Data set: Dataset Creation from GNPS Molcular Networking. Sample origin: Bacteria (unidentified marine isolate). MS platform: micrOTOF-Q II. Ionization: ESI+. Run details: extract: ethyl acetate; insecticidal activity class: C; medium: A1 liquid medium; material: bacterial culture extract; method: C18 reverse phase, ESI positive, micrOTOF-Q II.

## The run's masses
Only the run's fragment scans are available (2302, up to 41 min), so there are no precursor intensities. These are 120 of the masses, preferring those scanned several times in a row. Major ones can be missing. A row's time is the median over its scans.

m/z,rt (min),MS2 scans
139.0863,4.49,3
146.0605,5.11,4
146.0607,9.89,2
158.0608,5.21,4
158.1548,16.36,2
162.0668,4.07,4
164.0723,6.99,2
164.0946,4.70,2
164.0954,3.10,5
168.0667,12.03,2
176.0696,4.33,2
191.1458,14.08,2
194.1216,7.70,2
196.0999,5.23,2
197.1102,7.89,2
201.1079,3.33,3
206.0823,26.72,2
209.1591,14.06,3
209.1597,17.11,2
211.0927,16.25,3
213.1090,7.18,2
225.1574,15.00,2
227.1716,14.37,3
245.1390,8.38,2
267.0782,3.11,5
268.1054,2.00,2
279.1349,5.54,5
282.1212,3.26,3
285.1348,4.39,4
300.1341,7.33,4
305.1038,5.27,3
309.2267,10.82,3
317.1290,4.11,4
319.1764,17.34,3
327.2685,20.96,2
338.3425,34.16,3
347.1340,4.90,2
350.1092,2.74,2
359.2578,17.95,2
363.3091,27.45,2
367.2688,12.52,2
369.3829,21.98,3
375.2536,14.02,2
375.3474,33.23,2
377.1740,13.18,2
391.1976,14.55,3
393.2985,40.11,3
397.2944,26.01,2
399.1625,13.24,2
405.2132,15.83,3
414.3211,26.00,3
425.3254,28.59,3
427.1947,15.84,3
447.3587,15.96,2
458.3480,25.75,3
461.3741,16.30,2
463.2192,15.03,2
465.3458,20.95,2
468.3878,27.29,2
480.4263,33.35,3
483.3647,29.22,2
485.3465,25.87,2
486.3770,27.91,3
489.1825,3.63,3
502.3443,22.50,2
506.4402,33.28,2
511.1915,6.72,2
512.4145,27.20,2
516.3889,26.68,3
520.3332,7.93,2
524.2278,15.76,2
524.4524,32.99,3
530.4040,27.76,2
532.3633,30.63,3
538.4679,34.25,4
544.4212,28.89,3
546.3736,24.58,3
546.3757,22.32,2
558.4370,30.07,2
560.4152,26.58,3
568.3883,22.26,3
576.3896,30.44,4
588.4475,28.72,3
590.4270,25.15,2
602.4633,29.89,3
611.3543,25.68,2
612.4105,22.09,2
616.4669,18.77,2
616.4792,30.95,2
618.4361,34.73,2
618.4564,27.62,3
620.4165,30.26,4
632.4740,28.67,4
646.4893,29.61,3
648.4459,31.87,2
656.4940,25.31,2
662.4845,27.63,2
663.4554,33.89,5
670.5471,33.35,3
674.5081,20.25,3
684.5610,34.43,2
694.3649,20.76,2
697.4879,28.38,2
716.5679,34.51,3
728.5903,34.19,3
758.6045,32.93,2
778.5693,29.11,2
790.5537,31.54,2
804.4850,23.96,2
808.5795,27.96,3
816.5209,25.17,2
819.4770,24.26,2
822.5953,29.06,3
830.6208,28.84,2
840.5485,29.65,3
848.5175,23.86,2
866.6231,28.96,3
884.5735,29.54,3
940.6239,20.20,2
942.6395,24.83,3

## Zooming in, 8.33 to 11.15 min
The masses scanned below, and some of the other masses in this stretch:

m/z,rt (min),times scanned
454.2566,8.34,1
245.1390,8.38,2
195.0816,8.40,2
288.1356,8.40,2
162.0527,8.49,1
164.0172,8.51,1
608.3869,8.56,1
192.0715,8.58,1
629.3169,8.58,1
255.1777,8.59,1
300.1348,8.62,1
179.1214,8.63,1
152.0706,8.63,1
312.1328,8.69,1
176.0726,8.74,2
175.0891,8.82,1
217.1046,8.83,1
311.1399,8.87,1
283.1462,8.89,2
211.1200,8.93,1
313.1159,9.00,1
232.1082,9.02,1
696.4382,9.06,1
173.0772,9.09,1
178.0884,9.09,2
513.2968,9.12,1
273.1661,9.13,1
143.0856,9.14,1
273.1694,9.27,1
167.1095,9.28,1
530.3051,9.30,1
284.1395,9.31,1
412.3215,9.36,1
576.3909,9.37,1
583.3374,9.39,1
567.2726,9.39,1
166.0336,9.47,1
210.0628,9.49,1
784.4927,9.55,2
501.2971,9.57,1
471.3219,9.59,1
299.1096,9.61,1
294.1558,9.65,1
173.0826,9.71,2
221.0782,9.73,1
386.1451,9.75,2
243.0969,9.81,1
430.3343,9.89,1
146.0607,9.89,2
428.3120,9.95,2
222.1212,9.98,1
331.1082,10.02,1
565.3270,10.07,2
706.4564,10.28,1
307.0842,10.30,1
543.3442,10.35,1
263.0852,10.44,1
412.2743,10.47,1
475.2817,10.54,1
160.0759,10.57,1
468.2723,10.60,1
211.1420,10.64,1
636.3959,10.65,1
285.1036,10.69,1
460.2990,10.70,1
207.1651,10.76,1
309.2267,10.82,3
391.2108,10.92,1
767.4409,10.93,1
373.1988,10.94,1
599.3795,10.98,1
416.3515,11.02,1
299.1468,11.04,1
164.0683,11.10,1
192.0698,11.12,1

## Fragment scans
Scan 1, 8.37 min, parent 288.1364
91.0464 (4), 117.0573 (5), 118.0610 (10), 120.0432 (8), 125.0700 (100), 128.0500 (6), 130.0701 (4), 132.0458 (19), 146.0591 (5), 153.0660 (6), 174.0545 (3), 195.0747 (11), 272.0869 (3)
Tentative composition C15H18N3O3+.
Peaks: 118.0610: C3H8N3O2+ (C12H10O lost) | 120.0432: C7H6NO+ (C8H12N2O2 lost) | 125.0700: C6H9N2O+ (C9H9NO2 lost) | 128.0500: C9H6N+ (C6H12N2O3 lost) | 146.0591: C9H8NO+ (C6H10N2O2 lost) | 153.0660: C7H9N2O2+ (C8H9NO lost) | 195.0747: C9H11N2O3+ (C6H7N lost)

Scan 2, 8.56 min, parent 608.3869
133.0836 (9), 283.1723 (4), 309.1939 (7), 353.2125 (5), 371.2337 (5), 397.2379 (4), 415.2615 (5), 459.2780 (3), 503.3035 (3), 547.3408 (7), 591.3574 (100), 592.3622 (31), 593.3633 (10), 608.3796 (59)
[M+NH4]+ of C26H54O14, probably HO-PEG13-OH, OCCOCCOCCOCCOCCOCCOCCOCCOCCOCCOCCOCCOCCO.
Peaks: 133.0836: C6H13O3+ | 283.1723: C12H27O7+ | 591.3574: C26H55O14+ (NH3 lost) | 608.3796: precursor
Ranked candidates for C26H54O14 [M+NH4]+: HO-PEG13-OH, OCCOCCOCCOCCOCCOCCOCCOCCOCCOCCOCCOCCOCCO 0.72 | something else 0.28

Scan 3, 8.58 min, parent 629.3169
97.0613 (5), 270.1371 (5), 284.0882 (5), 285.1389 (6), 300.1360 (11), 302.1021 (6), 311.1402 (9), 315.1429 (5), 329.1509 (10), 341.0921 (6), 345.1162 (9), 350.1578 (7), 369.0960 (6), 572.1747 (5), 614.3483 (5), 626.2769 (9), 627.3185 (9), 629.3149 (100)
Appears at about the same time as scan 2, and together they fit one molecule, C26H54O14, as [M+NH4]+ there and [M+K]+ here. The ion is then C26H54KO14+.

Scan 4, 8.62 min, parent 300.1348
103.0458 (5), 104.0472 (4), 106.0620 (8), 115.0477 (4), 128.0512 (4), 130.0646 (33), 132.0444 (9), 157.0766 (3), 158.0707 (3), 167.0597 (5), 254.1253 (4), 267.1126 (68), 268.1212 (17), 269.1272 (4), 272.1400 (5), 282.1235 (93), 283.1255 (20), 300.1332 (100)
Composition C16H18N3O3+; not identified further.
Peaks: 104.0472: C7H6N+ (C9H12N2O3 lost) | 130.0646: C9H8N+ (C7H10N2O3 lost) | 132.0444: C8H6NO+ (C8H12N2O2 lost) | 167.0597: C11H7N2+ (C5H11NO3 lost) | 254.1253: C15H16N3O+ (CH2O2 lost) | 272.1400: C15H18N3O2+ (CO lost) | 282.1235: C16H16N3O2+ (H2O lost)

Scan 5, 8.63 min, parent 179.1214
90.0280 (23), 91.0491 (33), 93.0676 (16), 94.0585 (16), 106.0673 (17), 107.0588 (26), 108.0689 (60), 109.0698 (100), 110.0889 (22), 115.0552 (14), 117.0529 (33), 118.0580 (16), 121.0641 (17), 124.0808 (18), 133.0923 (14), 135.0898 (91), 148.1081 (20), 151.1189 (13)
Formula: undetermined. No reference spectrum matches.

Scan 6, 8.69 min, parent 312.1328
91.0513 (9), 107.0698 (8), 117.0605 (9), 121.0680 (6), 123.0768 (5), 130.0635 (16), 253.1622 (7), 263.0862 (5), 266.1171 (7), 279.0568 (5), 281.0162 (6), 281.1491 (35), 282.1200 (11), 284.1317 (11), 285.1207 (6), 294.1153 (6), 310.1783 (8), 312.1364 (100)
Mass differences fit HCN to 285.1207, CH2O to 282.1200. Formula: undetermined. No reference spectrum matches.

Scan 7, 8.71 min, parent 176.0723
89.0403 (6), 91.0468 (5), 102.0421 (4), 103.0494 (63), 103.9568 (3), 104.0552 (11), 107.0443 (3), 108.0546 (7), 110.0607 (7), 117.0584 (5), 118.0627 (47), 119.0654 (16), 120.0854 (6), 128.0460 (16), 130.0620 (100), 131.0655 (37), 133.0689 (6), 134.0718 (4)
Tentative composition C10H10NO2+. This scan alone may not settle the call. Much of the strong signal is not assigned to this ion.

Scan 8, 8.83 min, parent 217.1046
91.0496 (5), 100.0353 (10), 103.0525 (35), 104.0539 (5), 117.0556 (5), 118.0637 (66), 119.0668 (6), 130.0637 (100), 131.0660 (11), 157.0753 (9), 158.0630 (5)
Formula candidates: C10H17O5+ 0.13. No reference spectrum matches.

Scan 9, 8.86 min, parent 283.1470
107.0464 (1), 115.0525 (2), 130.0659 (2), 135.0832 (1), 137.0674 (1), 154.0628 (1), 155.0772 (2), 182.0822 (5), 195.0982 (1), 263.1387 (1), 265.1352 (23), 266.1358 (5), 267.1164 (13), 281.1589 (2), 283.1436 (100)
C17H19N2O2+; most likely C17H18N2O2 as [M+H]+. No structure assigned. This scan alone may not settle the call.
Peaks: 115.0525: C9H7+ (C8H12N2O2 lost) | 130.0659: C9H8N+ (C8H11NO2 lost) | 265.1352: C17H17N2O+ (H2O lost) | 283.1436: precursor

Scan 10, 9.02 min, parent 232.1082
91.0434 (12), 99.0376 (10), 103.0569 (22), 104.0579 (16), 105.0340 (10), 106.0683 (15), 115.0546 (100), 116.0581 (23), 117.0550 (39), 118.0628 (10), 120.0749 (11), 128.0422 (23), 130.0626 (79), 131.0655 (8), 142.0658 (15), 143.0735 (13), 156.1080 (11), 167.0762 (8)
Formula: undetermined. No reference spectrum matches.

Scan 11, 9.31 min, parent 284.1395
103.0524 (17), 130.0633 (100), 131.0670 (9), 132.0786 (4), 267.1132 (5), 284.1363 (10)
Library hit: cyclo(L-Trp-L-Pro); C16H17N3O2; [M+H]+; O=C1NC(Cc2c[nH]c3ccccc23)C(=O)N2CCCC12. Class: Organic acids and derivatives / Carboxylic acids and derivatives.
Peaks: 103.0524: C8H7+ (C8H11N3O2 lost) | 130.0633: C9H8N+ indolylmethyl (quinolinium) | 132.0786: C9H10N+ (C7H8N2O2 lost) | 284.1363: precursor

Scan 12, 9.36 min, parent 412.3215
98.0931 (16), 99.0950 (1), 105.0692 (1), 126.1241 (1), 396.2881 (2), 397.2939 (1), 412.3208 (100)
Composition C27H42NO2+; not identified further.

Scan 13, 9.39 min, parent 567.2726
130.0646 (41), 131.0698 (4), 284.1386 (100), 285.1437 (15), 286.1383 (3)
Appears at about the same time as scan 11, and together they fit one molecule, C16H17N3O2, as [M+H]+ there and [2M+H]+ here. That would make the ion C32H35N6O4+.
Peaks: 130.0646: C9H8N+ | 284.1386: C16H18N3O2+

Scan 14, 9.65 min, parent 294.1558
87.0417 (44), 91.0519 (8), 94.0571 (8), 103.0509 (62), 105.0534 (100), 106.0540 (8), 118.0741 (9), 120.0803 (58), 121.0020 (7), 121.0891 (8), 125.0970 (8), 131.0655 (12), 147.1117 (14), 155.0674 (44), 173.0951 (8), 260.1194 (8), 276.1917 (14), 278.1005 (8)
Small ions: 105.0534 C4H9O3+. Formula: undetermined. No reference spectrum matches.

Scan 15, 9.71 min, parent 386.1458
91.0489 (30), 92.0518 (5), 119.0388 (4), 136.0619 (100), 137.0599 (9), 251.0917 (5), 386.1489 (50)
C18H20N5O5+; most likely C18H19N5O5 as [M+H]+. No structure assigned.
Peaks: 91.0489: C2H7N2O2+ | 136.0619: C5H6N5+ | 137.0599: C8H9O2+
Ranked candidates for C18H19N5O5 [M+H]+: Cc1ccc(C(=O)OCC2OC(n3cnc4c(N)ncnc43)C(O)C2O)cc1 0.13 | Nc1ncnc2c1ncn2C1OC(COC(=O)Cc2ccccc2)C(O)C1O 0.10 | something else 0.77

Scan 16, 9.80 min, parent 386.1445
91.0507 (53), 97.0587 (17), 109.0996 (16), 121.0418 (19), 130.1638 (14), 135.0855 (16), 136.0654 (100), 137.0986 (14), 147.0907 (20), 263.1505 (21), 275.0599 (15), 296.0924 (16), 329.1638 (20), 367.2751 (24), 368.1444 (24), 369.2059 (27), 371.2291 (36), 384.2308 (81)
Composition C18H20N5O5+; not identified further. This scan alone may not settle the call. Much of the strong signal is not assigned to this ion.

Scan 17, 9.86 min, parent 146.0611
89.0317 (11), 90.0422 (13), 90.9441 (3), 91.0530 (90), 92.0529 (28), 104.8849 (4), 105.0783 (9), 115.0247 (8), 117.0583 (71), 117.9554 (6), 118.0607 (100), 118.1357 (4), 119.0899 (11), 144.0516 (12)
Composition C9H8NO+; not identified further. Much of the strong signal is not assigned to this ion.

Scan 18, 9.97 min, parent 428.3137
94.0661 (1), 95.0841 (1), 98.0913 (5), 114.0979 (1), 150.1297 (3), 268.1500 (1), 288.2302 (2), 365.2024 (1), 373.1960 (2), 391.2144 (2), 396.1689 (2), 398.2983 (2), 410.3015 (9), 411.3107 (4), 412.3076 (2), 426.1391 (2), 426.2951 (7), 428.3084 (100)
Mass differences fit H2O to 410.3015, CH2O to 398.2983. Small ions: 94.0661 C6H8N+. Formula: undetermined. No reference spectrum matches.

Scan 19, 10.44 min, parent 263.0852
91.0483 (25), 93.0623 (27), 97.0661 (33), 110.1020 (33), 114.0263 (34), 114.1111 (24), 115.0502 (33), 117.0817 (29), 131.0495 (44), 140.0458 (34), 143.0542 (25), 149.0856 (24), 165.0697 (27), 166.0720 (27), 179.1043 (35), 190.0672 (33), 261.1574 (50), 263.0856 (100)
Small ions: 97.0661 C6H9O+. Formula: undetermined. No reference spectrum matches.

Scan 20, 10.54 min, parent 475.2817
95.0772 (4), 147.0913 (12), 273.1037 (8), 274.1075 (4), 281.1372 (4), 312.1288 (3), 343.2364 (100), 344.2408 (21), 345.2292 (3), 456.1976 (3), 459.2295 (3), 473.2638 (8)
Mass differences fit C5H8O4 to 343.2364. Formula candidates: C26H39N2O6+ 0.12. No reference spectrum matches.

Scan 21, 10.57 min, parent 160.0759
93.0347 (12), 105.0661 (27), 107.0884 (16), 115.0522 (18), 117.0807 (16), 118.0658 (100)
C10H10NO+; most likely C10H9NO as [M+H]+. No structure assigned.
Peaks: 93.0347: C6H5O+ (C4H5N lost) | 115.0522: C9H7+ (CH3NO lost) | 118.0658: C8H8N+ (C2H2O lost)
Ranked candidates for C10H9NO [M+H]+: Indole-3-acetaldehyde, O=CCc1c[nH]c2ccccc12 0.30 | N-Acetylindole, CC(=O)n1ccc2ccccc21 0.04 | something else 0.66

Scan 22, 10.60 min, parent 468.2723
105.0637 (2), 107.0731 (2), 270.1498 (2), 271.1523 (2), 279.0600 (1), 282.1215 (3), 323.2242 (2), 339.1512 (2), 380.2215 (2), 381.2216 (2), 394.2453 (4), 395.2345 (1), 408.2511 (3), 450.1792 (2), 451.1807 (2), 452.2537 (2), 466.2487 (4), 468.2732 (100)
Mass differences fit C2H4O2 to 408.2511. Small ions: 105.0637 C3H9N2O2+. Formula: undetermined. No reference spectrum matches.

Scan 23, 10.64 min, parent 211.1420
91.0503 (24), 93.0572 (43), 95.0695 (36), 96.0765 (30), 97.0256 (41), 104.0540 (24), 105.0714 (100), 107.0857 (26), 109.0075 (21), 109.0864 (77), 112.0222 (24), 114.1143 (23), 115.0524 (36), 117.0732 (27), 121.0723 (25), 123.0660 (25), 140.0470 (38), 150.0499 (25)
Small ions: 107.0857 C8H11+. Formula: undetermined. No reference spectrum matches.

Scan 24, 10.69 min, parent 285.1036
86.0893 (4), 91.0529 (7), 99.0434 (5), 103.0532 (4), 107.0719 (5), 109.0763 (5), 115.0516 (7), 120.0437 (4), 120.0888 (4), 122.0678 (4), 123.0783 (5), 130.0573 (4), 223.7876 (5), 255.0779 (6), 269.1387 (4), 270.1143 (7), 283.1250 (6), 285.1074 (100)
Small ions: 109.0763 C6H9N2+. Formula: undetermined. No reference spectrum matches.

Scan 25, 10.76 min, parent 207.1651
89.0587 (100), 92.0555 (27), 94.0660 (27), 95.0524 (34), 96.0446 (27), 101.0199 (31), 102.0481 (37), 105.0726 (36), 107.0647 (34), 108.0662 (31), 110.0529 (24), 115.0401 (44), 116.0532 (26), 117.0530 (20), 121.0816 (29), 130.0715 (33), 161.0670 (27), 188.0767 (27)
Formula: undetermined. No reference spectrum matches.

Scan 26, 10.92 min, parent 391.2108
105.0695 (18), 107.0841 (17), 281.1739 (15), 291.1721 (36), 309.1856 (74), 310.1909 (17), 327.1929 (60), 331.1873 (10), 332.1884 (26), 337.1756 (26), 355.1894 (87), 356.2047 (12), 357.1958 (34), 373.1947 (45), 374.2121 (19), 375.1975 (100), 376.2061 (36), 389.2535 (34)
Composition C22H31O6+; not identified further.
Peaks: 105.0695: C8H9+ | 107.0841: C8H11+ | 281.1739: C16H25O4+ (C6H6O2 lost) | 291.1721: C21H23O+ | 309.1856: C21H25O2+ | 327.1929: C21H27O3+ (CH2O2 + H2O lost) | 331.1873: C20H27O4+ (C2H4O2 lost) | 337.1756: C22H25O3+ (3 H2O lost) | 355.1894: C22H27O4+ (2 H2O lost)

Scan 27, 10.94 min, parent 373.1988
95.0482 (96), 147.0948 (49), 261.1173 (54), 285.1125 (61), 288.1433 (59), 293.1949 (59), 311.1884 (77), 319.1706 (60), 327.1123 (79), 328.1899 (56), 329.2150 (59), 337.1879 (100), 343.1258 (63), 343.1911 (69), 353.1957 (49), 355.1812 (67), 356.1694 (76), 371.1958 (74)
Tentative composition C22H29O5+. This ion alone may not settle the call. Much of the strong signal is not assigned to this ion.

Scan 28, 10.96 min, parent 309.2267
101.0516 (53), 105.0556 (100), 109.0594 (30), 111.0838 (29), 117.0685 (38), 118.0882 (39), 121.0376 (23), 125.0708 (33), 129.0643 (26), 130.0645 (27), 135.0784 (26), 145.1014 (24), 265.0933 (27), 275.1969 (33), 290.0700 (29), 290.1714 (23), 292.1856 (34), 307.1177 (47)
Formula: undetermined. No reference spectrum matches.

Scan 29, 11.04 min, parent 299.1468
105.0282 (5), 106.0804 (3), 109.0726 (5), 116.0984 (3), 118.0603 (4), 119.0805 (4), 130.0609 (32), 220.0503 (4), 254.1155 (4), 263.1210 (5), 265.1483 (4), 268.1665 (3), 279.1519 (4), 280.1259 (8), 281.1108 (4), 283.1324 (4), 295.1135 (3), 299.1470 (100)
Mass differences fit C6H12O6 to 119.0805. Formula: undetermined. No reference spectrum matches.

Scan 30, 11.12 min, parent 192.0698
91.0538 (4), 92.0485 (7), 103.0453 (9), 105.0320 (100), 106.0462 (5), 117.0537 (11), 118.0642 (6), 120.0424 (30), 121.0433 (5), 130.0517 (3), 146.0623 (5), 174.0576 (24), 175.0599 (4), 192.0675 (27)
Mass differences fit H2O to 174.0576. Formula candidates: C7H14NO3S+ 0.82. The first would be C7H13NO3S as [M+H]+. If C7H14NO3S+: fragments: 174.0576 C7H12NO2S+, 146.0623 C6H12NOS+, 120.0424 C7H6NO+, 117.0537 C5H9O3+, 105.0320 C7H5O+, 92.0485 C6H6N+, 91.0538 C7H7+. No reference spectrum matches.

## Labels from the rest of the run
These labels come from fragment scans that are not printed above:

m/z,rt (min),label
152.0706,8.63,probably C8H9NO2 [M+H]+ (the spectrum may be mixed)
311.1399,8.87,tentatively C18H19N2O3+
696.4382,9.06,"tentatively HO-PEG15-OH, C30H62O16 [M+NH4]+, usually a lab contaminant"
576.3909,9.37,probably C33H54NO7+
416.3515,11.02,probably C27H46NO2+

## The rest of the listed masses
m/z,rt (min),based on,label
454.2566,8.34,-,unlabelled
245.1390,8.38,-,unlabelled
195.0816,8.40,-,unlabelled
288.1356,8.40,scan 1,tentatively C15H18N3O3+
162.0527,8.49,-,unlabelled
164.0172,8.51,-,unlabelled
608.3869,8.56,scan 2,"likely HO-PEG13-OH, C26H54O14 [M+NH4]+, usually a lab contaminant"
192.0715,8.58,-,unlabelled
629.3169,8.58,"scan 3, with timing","probably [M+K]+ of the molecule that gives 608.3869 (likely HO-PEG13-OH), usually a lab contaminant"
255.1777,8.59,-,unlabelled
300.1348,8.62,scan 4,C16H18N3O3+
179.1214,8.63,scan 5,unlabelled
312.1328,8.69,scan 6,unlabelled
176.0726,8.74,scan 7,tentatively C10H10NO2+ (the spectrum may be mixed)
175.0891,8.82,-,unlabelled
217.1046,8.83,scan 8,unlabelled
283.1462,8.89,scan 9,probably C17H18N2O2 [M+H]+
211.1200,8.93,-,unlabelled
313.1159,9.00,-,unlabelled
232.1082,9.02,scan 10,unlabelled
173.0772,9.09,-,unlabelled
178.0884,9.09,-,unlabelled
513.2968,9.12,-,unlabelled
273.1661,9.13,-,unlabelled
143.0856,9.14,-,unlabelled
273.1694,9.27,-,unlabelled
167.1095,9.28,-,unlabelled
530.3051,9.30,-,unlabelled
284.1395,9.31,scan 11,"putatively cyclo(L-Trp-L-Pro), C16H17N3O2 [M+H]+"
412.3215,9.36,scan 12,probably C27H42NO2+
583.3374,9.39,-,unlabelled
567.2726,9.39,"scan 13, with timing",probably [2M+H]+ of the molecule that gives 284.1395 (putatively cyclo(L-Trp-L-Pro))
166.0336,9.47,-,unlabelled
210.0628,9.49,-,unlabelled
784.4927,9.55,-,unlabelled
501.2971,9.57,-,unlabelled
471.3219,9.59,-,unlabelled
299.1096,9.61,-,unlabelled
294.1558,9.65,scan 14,unlabelled
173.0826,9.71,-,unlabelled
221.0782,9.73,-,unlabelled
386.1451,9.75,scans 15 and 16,probably C18H19N5O5 [M+H]+
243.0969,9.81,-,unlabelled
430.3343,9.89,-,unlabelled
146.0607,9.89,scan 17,probably C9H8NO+ (the spectrum may be mixed)
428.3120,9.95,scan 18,unlabelled
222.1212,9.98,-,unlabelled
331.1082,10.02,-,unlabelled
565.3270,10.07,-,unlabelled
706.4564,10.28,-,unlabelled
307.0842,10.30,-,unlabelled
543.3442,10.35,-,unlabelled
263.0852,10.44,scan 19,unlabelled
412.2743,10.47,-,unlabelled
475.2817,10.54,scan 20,unlabelled
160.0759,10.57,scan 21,probably C10H9NO [M+H]+
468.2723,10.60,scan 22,unlabelled
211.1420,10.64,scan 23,unlabelled
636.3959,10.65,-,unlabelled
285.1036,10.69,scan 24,unlabelled
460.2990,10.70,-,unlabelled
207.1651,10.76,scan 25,unlabelled
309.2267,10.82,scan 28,unlabelled
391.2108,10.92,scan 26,C22H31O6+
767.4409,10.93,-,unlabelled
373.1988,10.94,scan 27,tentatively C22H29O5+ (the spectrum may be mixed)
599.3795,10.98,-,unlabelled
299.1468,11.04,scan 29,unlabelled
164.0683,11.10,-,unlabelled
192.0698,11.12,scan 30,unlabelled

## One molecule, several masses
- At 8.56 min, 2 masses probably come from one molecule, likely HO-PEG13-OH (C26H54O14), usually a lab contaminant: 608.3869 [M+NH4]+ and 629.3169 [M+K]+.
- At 9.31 min, 2 masses probably come from one molecule, putatively cyclo(L-Trp-L-Pro) (C16H17N3O2): 284.1395 [M+H]+ and 567.2726 [2M+H]+.